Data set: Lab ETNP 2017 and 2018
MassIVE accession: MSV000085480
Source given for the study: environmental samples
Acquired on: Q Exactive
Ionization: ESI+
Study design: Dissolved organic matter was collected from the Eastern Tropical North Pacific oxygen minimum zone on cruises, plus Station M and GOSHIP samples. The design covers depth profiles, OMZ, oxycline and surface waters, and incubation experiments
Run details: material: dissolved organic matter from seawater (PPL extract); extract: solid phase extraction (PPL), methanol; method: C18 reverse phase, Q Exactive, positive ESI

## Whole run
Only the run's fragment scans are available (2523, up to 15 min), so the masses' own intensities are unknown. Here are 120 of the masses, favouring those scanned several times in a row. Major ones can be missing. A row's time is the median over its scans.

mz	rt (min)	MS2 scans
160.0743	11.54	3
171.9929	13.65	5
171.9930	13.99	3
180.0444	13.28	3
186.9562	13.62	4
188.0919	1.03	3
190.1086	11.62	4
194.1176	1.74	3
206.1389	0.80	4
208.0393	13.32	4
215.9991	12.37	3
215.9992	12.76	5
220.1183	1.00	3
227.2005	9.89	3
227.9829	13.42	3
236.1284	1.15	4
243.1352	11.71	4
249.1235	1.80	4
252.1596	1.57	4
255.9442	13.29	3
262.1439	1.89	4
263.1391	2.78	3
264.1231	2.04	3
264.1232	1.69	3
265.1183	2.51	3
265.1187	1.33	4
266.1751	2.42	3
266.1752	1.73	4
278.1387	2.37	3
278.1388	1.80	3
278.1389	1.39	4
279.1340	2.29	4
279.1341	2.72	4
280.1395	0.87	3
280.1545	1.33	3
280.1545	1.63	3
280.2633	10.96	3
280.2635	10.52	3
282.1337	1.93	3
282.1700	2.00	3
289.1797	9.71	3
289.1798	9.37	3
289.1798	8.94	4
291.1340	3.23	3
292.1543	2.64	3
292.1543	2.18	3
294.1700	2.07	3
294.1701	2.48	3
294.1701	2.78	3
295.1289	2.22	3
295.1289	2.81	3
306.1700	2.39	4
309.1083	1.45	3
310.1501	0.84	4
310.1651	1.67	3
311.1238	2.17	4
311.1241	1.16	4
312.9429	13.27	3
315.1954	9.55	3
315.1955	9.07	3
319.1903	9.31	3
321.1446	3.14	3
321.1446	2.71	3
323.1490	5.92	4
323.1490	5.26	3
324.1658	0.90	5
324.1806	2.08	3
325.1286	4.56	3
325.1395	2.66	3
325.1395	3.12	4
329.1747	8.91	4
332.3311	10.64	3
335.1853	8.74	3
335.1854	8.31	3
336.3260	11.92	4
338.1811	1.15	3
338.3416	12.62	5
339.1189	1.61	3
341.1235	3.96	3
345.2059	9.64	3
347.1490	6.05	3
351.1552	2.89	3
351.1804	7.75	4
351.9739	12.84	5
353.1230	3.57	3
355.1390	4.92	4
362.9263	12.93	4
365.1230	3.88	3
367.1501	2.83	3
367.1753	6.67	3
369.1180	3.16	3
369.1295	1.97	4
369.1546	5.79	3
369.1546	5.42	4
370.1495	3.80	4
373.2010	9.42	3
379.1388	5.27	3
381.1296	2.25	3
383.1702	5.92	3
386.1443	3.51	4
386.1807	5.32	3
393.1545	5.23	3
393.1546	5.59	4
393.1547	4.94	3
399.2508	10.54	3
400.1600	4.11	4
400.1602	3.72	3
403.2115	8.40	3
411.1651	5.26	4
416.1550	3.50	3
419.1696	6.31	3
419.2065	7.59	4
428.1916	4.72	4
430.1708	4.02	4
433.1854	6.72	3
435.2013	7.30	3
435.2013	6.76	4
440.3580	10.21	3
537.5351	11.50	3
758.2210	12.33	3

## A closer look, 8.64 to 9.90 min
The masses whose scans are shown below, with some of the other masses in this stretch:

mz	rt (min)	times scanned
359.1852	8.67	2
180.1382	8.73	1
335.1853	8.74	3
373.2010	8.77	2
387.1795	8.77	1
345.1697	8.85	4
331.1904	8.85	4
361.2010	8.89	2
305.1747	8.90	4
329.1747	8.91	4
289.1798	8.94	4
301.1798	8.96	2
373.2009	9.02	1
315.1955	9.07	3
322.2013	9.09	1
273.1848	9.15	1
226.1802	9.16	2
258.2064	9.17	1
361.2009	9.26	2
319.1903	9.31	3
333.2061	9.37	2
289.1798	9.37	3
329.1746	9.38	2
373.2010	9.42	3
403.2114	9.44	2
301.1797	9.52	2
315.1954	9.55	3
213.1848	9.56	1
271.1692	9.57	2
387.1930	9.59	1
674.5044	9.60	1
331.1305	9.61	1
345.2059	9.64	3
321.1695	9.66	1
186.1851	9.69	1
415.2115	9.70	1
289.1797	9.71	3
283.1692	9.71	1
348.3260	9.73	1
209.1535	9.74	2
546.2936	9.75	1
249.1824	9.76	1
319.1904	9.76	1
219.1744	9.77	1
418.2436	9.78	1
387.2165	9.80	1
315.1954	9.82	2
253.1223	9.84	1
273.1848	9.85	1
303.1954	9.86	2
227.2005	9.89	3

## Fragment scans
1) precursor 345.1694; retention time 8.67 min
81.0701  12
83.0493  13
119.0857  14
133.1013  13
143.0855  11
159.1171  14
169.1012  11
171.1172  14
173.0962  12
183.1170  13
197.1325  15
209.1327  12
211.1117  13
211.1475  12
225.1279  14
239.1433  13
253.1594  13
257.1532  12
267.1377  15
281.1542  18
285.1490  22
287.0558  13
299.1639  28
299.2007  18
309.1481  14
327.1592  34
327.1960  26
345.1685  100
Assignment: Composition C20H25O5+; not identified further.
Peak assignments:
- 81.0701 C6H9+
- 83.0493 C5H7O+
- 119.0857 C9H11+
- 133.1013 C10H13+
- 143.0855 C11H11+
- 159.1171 C12H15+
- 169.1012 C13H13+
- 171.1172 C13H15+
- 173.0962 C12H13O+
- 183.1170 C14H15+
- 197.1325 C15H17+
- 209.1327 C16H17+
- 211.1117 C15H15O+
- 211.1475 C16H19+
- 225.1279 C16H17O+
- 239.1433 C17H19O+
- 253.1594 C18H21O+
- 257.1532 C17H21O2+
- 267.1377 C18H19O2+
- 281.1542 C19H21O2+
- 285.1490 C18H21O3+
- 299.1639 C19H23O3+
- 309.1481 C20H21O3+
- 327.1592 C20H23O4+
- 345.1685 C20H25O5+ precursor

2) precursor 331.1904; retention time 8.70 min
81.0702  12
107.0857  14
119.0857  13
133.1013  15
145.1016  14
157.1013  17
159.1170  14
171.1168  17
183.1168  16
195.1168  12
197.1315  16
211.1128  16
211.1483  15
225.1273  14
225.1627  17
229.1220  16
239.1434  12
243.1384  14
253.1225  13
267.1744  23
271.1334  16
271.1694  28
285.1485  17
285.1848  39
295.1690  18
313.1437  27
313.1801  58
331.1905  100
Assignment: Composition C20H27O4+; not identified further.
Peak assignments:
- 81.0702 C6H9+
- 107.0857 C8H11+
- 119.0857 C9H11+
- 133.1013 C10H13+
- 145.1016 C11H13+
- 157.1013 C12H13+
- 159.1170 C12H15+
- 171.1168 C13H15+
- 183.1168 C14H15+
- 195.1168 C15H15+
- 211.1128 C15H15O+
- 211.1483 C16H19+
- 225.1273 C16H17O+
- 229.1220 C15H17O2+
- 239.1434 C17H19O+
- 243.1384 C16H19O2+
- 253.1225 C17H17O2+
- 267.1744 C19H23O+
- 271.1334 C17H19O3+
- 271.1694 C18H23O2+
- 285.1485 C18H21O3+
- 285.1848 C19H25O2+
- 295.1690 C20H23O2+
- 313.1801 C20H25O3+
- 331.1905 C20H27O4+ precursor

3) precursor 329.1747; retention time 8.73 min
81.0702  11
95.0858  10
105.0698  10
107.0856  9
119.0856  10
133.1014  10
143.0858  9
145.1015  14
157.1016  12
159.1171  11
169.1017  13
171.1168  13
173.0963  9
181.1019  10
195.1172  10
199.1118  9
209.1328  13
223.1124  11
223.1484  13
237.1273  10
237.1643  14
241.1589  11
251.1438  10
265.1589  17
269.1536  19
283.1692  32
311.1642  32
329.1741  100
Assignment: Composition C20H25O4+; not identified further.
Peak assignments:
- 81.0702 C6H9+
- 95.0858 C7H11+
- 105.0698 C8H9+
- 107.0856 C8H11+
- 119.0856 C9H11+
- 133.1014 C10H13+
- 143.0858 C11H11+
- 145.1015 C11H13+
- 157.1016 C12H13+
- 159.1171 C12H15+
- 169.1017 C13H13+
- 171.1168 C13H15+
- 173.0963 C12H13O+
- 181.1019 C14H13+
- 195.1172 C15H15+
- 199.1118 C14H15O+
- 209.1328 C16H17+
- 223.1124 C16H15O+
- 223.1484 C17H19+
- 237.1273 C17H17O+
- 237.1643 C18H21+
- 241.1589 C17H21O+
- 251.1438 C18H19O+
- 265.1589 C19H21O+
- 269.1536 C18H21O2+
- 283.1692 C19H23O2+
- 311.1642 C20H23O3+
- 329.1741 C20H25O4+ precursor

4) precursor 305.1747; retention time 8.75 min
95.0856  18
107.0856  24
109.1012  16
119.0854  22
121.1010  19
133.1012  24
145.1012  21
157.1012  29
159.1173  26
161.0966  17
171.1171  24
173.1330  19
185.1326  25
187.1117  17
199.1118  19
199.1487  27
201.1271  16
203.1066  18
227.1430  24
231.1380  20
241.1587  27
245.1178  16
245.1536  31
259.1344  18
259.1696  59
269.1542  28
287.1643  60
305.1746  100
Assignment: Composition C18H25O4+; not identified further.
Peak assignments:
- 95.0856 C7H11+
- 107.0856 C8H11+
- 109.1012 C8H13+
- 119.0854 C9H11+
- 121.1010 C9H13+
- 133.1012 C10H13+
- 145.1012 C11H13+
- 157.1012 C12H13+
- 159.1173 C12H15+
- 161.0966 C11H13O+
- 171.1171 C13H15+
- 173.1330 C13H17+
- 185.1326 C14H17+
- 187.1117 C13H15O+
- 199.1118 C14H15O+
- 199.1487 C15H19+
- 201.1271 C14H17O+
- 203.1066 C13H15O2+
- 227.1430 C16H19O+
- 231.1380 C15H19O2+
- 241.1587 C17H21O+
- 245.1178 C15H17O3+
- 245.1536 C16H21O2+
- 259.1696 C17H23O2+
- 269.1542 C18H21O2+
- 287.1643 C18H23O3+
- 305.1746 C18H25O4+ precursor

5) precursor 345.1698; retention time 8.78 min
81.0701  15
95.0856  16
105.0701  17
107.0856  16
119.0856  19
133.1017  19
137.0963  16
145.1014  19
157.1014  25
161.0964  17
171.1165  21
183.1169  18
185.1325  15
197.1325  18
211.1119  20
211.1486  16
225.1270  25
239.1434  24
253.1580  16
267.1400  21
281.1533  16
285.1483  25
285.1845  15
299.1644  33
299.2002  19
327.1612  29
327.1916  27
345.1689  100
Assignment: Composition C20H25O5+; not identified further.
Peak assignments:
- 81.0701 C6H9+
- 95.0856 C7H11+
- 105.0701 C8H9+
- 107.0856 C8H11+
- 119.0856 C9H11+
- 133.1017 C10H13+
- 137.0963 C9H13O+
- 145.1014 C11H13+
- 157.1014 C12H13+
- 161.0964 C11H13O+
- 171.1165 C13H15+
- 183.1169 C14H15+
- 185.1325 C14H17+
- 197.1325 C15H17+
- 211.1119 C15H15O+
- 211.1486 C16H19+
- 225.1270 C16H17O+
- 239.1434 C17H19O+
- 253.1580 C18H21O+
- 281.1533 C19H21O2+
- 285.1483 C18H21O3+
- 299.1644 C19H23O3+
- 345.1689 C20H25O5+ precursor

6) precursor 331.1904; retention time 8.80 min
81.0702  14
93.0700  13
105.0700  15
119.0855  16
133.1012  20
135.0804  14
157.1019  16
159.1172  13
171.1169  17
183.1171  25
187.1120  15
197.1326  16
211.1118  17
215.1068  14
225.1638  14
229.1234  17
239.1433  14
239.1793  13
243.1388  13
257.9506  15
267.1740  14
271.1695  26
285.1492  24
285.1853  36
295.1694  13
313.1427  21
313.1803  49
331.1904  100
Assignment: Composition C20H27O4+; not identified further.
Peak assignments:
- 81.0702 C6H9+
- 93.0700 C7H9+
- 105.0700 C8H9+
- 119.0855 C9H11+
- 133.1012 C10H13+
- 135.0804 C9H11O+
- 157.1019 C12H13+
- 159.1172 C12H15+
- 171.1169 C13H15+
- 183.1171 C14H15+
- 187.1120 C13H15O+
- 197.1326 C15H17+
- 211.1118 C15H15O+
- 215.1068 C14H15O2+
- 225.1638 C17H21+
- 239.1433 C17H19O+
- 239.1793 C18H23+
- 243.1388 C16H19O2+
- 267.1740 C19H23O+
- 271.1695 C18H23O2+
- 285.1492 C18H21O3+
- 285.1853 C19H25O2+
- 295.1694 C20H23O2+
- 313.1803 C20H25O3+
- 331.1904 C20H27O4+ precursor

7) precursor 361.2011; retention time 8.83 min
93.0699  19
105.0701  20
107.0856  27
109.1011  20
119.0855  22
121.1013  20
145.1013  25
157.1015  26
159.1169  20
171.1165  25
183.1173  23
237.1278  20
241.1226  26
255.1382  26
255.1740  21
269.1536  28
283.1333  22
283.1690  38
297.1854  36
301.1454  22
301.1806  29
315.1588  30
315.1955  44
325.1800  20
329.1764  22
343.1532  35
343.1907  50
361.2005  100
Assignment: Composition C21H29O5+; not identified further.
Peak assignments:
- 93.0699 C7H9+
- 105.0701 C8H9+
- 107.0856 C8H11+
- 109.1011 C8H13+
- 119.0855 C9H11+
- 121.1013 C9H13+
- 145.1013 C11H13+
- 157.1015 C12H13+
- 159.1169 C12H15+
- 171.1165 C13H15+
- 183.1173 C14H15+
- 241.1226 C16H17O2+
- 255.1382 C17H19O2+
- 255.1740 C18H23O+
- 269.1536 C18H21O2+
- 283.1333 C18H19O3+
- 283.1690 C19H23O2+
- 297.1854 C20H25O2+
- 301.1806 C19H25O3+
- 315.1588 C19H23O4+
- 315.1955 C20H27O3+
- 325.1800 C21H25O3+
- 343.1907 C21H27O4+
- 361.2005 C21H29O5+ precursor

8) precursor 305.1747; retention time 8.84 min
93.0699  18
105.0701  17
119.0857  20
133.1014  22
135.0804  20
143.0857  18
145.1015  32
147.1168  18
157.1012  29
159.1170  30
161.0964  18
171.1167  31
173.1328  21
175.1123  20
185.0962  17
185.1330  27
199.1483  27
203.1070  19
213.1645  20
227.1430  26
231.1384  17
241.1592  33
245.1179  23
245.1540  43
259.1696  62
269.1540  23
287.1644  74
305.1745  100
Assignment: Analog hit: parthenolide | C=C1C(=O)OC2C1CCC(C)=CCCC1(C)OC21 | [M+H]+ | delta +56.0262 | +C3H4O. That gives C18H24O4 ([M+H]+). The scaffold is a hypothesis.
Peak assignments:
- 93.0699 C7H9+
- 105.0701 C8H9+
- 119.0857 C9H11+
- 133.1014 C10H13+
- 135.0804 C9H11O+
- 143.0857 C11H11+
- 145.1015 C11H13+
- 147.1168 C11H15+
- 157.1012 C12H13+
- 159.1170 C12H15+
- 161.0964 C11H13O+
- 171.1167 C13H15+
- 175.1123 C12H15O+
- 185.0962 C13H13O+
- 185.1330 C14H17+
- 203.1070 C13H15O2+
- 227.1430 C16H19O+
- 231.1384 C15H19O2+
- 241.1592 C17H21O+
- 245.1179 C15H17O3+
- 245.1540 C16H21O2+
- 259.1696 C17H23O2+
- 269.1540 C18H21O2+
- 287.1644 C18H23O3+
- 305.1745 C18H25O4+ precursor

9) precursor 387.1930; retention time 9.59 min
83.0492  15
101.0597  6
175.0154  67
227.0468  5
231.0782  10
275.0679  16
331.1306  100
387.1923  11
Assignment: Formula candidates: C19H32O6P+, score 0.61; C24H28NaO3+, score 0.10. Under C19H32O6P+: fragments: 331.1306 C15H24O6P+, 275.0679 C11H16O6P+, 231.0782 C10H16O4P+, 227.0468 C10H12O4P+, 175.0154 C6H8O4P+, 101.0597 C5H9O2+, 83.0492 C5H7O+. Losses from the precursor: C4H8 to 331.1306.

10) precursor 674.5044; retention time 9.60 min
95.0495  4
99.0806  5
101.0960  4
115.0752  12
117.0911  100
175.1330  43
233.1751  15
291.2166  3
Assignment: Likely PPG (11), CC(O)COC(C)COC(C)COC(C)COC(C)COC(C)COC(C)COC(C)COC(C)COC(C)COC(C)CO (C33H68O12, [M+NH4]+). Likely class: Organooxygen compounds.
Peak assignments:
- 99.0806 C6H11O+
- 101.0960 C6H13O+
- 115.0752 C6H11O2+
- 117.0911 C6H13O2+
- 175.1330 C9H19O3+
- 233.1751 C12H25O4+
Candidates for C33H68O12 [M+NH4]+, with the chance of each:
- PPG (11), CC(O)COC(C)COC(C)COC(C)COC(C)COC(C)COC(C)COC(C)COC(C)COC(C)COC(C)CO, p=0.71
- something else, p=0.29

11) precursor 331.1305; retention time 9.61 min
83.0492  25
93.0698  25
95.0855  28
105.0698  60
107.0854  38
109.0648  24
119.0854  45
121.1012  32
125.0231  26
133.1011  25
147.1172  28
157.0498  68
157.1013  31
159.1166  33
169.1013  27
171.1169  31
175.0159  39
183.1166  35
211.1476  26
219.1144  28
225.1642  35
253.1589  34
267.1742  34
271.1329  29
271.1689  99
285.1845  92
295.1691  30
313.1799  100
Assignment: Small ions: 171.1169 C13H15+, 169.1013 C13H13+, 159.1166 C12H15+, 157.1013 C12H13+, 157.0498 C7H9O4+, 147.1172 C11H15+, 133.1011 C10H13+, 125.0231 C6H5O3+, 121.1012 C9H13+, 119.0854 C9H11+, 109.0648 C7H9O+, 107.0854 C8H11+, 105.0698 C8H9+, 95.0855 C7H11+, 93.0698 C7H9+, 83.0492 C5H7O+.

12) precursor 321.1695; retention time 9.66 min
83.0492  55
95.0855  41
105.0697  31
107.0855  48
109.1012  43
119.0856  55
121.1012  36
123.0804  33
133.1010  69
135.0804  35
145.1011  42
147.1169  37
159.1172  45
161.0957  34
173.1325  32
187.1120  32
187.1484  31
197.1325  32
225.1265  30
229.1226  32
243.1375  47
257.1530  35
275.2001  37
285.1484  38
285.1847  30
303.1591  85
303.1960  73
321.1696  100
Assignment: C18H25O5+; most likely C18H24O5 as [M+H]+. No structure assigned.
Peak assignments:
- 83.0492 C5H7O+
- 95.0855 C7H11+
- 105.0697 C8H9+
- 107.0855 C8H11+
- 109.1012 C8H13+
- 119.0856 C9H11+
- 121.1012 C9H13+
- 123.0804 C8H11O+
- 133.1010 C10H13+
- 135.0804 C9H11O+
- 145.1011 C11H13+
- 147.1169 C11H15+
- 159.1172 C12H15+
- 161.0957 C11H13O+
- 173.1325 C13H17+
- 187.1120 C13H15O+
- 187.1484 C14H19+
- 197.1325 C15H17+
- 225.1265 C16H17O+
- 229.1226 C15H17O2+
- 243.1375 C16H19O2+
- 257.1530 C17H21O2+
- 285.1484 C18H21O3+
- 303.1591 C18H23O4+
- 321.1696 C18H25O5+ precursor

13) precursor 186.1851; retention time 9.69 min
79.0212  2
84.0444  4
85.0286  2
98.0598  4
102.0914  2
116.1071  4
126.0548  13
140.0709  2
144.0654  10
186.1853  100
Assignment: Composition C11H24NO+; not identified further. A better scan would help confirm this.

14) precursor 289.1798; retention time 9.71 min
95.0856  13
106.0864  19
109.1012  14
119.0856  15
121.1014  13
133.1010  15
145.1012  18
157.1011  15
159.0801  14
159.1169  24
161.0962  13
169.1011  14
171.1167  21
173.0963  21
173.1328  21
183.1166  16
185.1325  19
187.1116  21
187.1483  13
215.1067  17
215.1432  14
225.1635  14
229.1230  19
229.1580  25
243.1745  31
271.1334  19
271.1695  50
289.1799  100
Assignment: Composition C18H25O3+; not identified further.
Peak assignments:
- 95.0856 C7H11+
- 109.1012 C8H13+
- 119.0856 C9H11+
- 121.1014 C9H13+
- 133.1010 C10H13+
- 145.1012 C11H13+
- 157.1011 C12H13+
- 159.0801 C11H11O+
- 159.1169 C12H15+
- 161.0962 C11H13O+
- 169.1011 C13H13+
- 171.1167 C13H15+
- 173.0963 C12H13O+
- 173.1328 C13H17+
- 183.1166 C14H15+
- 185.1325 C14H17+
- 187.1116 C13H15O+
- 187.1483 C14H19+
- 215.1067 C14H15O2+
- 215.1432 C15H19O+
- 225.1635 C17H21+
- 229.1230 C15H17O2+
- 229.1580 C16H21O+
- 243.1745 C17H23O+
- 271.1695 C18H23O2+
- 289.1799 C18H25O3+ precursor

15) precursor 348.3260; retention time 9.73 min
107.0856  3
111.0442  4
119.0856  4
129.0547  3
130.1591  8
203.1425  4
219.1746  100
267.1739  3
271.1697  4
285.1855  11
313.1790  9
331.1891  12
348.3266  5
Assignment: Ion formula probably C23H42NO+. Likely class: Benzene and substituted derivatives.
Peak assignments:
- 130.1591 C8H20N+
- 219.1746 C15H23O+
- 348.3266 C23H42NO+ precursor

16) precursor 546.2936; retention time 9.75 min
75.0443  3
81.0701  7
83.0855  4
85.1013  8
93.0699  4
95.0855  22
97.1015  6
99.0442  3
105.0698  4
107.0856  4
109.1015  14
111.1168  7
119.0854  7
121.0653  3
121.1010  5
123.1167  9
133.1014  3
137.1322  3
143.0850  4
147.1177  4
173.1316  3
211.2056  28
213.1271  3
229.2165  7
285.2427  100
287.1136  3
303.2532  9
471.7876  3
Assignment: Tentatively the lipid SQMG 14:0 (C23H44O11S, [M+NH4]+).
Peak assignments:
- 81.0701 C6H9+
- 85.1013 C6H13+
- 93.0699 C7H9+
- 95.0855 C7H11+
- 97.1015 C7H13+
- 105.0698 C8H9+
- 107.0856 C8H11+
- 109.1015 C8H13+
- 111.1168 C8H15+
- 119.0854 C9H11+
- 121.1010 C9H13+
- 123.1167 C9H15+
- 147.1177 C11H15+
- 211.2056 C14H27O+
- 229.2165 C14H29O2+
- 285.2427 C17H33O3+
- 303.2532 C17H35O4+

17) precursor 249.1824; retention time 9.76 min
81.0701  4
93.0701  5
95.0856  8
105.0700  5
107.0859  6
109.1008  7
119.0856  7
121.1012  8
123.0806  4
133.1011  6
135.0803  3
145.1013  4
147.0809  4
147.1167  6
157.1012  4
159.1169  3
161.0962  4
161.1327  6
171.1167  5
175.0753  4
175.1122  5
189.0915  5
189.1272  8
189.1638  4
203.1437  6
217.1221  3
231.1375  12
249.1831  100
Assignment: Ion formula probably C14H26NaO2+.

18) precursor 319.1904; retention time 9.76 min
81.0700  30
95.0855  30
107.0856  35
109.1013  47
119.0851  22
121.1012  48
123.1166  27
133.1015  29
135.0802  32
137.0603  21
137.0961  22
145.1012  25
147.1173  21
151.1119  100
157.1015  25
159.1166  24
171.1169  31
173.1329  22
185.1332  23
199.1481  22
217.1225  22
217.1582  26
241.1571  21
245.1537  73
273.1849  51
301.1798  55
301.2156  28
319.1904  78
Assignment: Composition C19H27O4+; not identified further.
Peak assignments:
- 81.0700 C6H9+
- 95.0855 C7H11+
- 107.0856 C8H11+
- 109.1013 C8H13+
- 119.0851 C9H11+
- 121.1012 C9H13+
- 123.1166 C9H15+
- 133.1015 C10H13+
- 135.0802 C9H11O+
- 137.0603 C8H9O2+
- 137.0961 C9H13O+
- 145.1012 C11H13+
- 147.1173 C11H15+
- 151.1119 C10H15O+
- 157.1015 C12H13+
- 159.1166 C12H15+
- 171.1169 C13H15+
- 173.1329 C13H17+
- 185.1332 C14H17+
- 199.1481 C15H19+
- 217.1225 C14H17O2+
- 217.1582 C15H21O+
- 245.1537 C16H21O2+
- 273.1849 C18H25O2+
- 301.1798 C19H25O3+
- 319.1904 C19H27O4+ precursor

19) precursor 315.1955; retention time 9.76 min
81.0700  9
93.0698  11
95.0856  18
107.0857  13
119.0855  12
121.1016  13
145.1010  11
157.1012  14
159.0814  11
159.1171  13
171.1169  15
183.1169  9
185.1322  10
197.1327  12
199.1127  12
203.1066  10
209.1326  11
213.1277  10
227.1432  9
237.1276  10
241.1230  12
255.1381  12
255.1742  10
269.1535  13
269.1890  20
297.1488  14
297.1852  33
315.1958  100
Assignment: Composition C20H27O3+; not identified further.
Peak assignments:
- 81.0700 C6H9+
- 93.0698 C7H9+
- 95.0856 C7H11+
- 107.0857 C8H11+
- 119.0855 C9H11+
- 121.1016 C9H13+
- 145.1010 C11H13+
- 157.1012 C12H13+
- 159.0814 C11H11O+
- 159.1171 C12H15+
- 171.1169 C13H15+
- 183.1169 C14H15+
- 185.1322 C14H17+
- 197.1327 C15H17+
- 199.1127 C14H15O+
- 203.1066 C13H15O2+
- 209.1326 C16H17+
- 213.1277 C15H17O+
- 227.1432 C16H19O+
- 237.1276 C17H17O+
- 241.1230 C16H17O2+
- 255.1381 C17H19O2+
- 255.1742 C18H23O+
- 269.1535 C18H21O2+
- 297.1852 C20H25O2+
- 315.1958 C20H27O3+ precursor

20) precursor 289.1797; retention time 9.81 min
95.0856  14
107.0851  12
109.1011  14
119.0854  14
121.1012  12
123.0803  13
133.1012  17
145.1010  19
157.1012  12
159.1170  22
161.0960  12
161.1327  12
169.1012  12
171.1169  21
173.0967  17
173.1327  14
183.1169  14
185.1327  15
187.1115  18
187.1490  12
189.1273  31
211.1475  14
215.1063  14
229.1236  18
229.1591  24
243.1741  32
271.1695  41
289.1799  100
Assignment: Composition C18H25O3+; not identified further.
Peak assignments:
- 95.0856 C7H11+
- 107.0851 C8H11+
- 109.1011 C8H13+
- 119.0854 C9H11+
- 121.1012 C9H13+
- 123.0803 C8H11O+
- 133.1012 C10H13+
- 145.1010 C11H13+
- 157.1012 C12H13+
- 159.1170 C12H15+
- 161.0960 C11H13O+
- 161.1327 C12H17+
- 169.1012 C13H13+
- 171.1169 C13H15+
- 173.0967 C12H13O+
- 173.1327 C13H17+
- 183.1169 C14H15+
- 185.1327 C14H17+
- 187.1115 C13H15O+
- 187.1490 C14H19+
- 189.1273 C13H17O+
- 211.1475 C16H19+
- 215.1063 C14H15O2+
- 229.1591 C16H21O+
- 243.1741 C17H23O+
- 271.1695 C18H23O2+
- 289.1799 C18H25O3+ precursor

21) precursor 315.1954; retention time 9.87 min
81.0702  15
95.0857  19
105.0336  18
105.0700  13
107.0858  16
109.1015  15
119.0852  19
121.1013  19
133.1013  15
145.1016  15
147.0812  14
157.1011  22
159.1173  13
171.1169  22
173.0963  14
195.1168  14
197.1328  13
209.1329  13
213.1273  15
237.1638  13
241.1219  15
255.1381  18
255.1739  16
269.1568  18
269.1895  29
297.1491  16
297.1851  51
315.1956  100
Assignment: Composition C20H27O3+; not identified further.
Peak assignments:
- 81.0702 C6H9+
- 95.0857 C7H11+
- 105.0336 C7H5O+
- 105.0700 C8H9+
- 107.0858 C8H11+
- 109.1015 C8H13+
- 119.0852 C9H11+
- 121.1013 C9H13+
- 133.1013 C10H13+
- 145.1016 C11H13+
- 147.0812 C10H11O+
- 157.1011 C12H13+
- 159.1173 C12H15+
- 171.1169 C13H15+
- 173.0963 C12H13O+
- 195.1168 C15H15+
- 197.1328 C15H17+
- 209.1329 C16H17+
- 213.1273 C15H17O+
- 237.1638 C18H21+
- 241.1219 C16H17O2+
- 255.1381 C17H19O2+
- 255.1739 C18H23O+
- 269.1895 C19H25O+
- 297.1851 C20H25O2+
- 315.1956 C20H27O3+ precursor

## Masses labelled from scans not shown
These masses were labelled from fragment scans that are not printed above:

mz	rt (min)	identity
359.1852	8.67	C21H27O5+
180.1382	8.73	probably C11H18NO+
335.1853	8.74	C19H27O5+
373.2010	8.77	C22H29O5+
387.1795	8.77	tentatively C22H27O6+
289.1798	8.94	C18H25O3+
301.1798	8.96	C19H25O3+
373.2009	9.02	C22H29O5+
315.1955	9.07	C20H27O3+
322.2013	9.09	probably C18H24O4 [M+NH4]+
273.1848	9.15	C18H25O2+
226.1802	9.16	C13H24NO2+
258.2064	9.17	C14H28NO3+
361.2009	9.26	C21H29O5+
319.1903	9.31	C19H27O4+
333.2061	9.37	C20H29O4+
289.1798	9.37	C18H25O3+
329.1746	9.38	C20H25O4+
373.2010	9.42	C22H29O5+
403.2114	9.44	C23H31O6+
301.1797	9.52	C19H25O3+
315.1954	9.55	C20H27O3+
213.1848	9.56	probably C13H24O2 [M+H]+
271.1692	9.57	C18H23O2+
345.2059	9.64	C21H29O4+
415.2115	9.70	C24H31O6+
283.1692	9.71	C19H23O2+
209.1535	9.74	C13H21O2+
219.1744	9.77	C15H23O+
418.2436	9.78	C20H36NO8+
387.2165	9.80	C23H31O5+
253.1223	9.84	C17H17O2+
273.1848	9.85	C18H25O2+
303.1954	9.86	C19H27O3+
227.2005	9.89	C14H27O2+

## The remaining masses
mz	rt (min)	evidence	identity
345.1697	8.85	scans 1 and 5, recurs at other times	C20H25O5+ (perhaps background, or a peak's tail)
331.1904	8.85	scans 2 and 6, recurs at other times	C20H27O4+ (perhaps background, or a peak's tail)
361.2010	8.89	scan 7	C21H29O5+
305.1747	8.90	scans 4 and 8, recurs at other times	probably C18H24O4 [M+H]+ (perhaps background, or a peak's tail)
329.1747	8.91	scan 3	C20H25O4+
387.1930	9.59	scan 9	not assigned
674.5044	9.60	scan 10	likely PPG (11), C33H68O12 [M+NH4]+, usually a lab contaminant
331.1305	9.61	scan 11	not assigned
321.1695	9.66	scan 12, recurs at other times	probably C18H24O5 [M+H]+ (perhaps background, or a peak's tail)
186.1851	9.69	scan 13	probably C11H24NO+
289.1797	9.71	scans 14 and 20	C18H25O3+
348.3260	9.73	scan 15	tentatively C23H42NO+
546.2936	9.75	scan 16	tentatively SQMG 14:0, C23H44O11S [M+NH4]+
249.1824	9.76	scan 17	tentatively C14H26NaO2+
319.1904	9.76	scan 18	C19H27O4+
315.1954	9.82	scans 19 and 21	C20H27O3+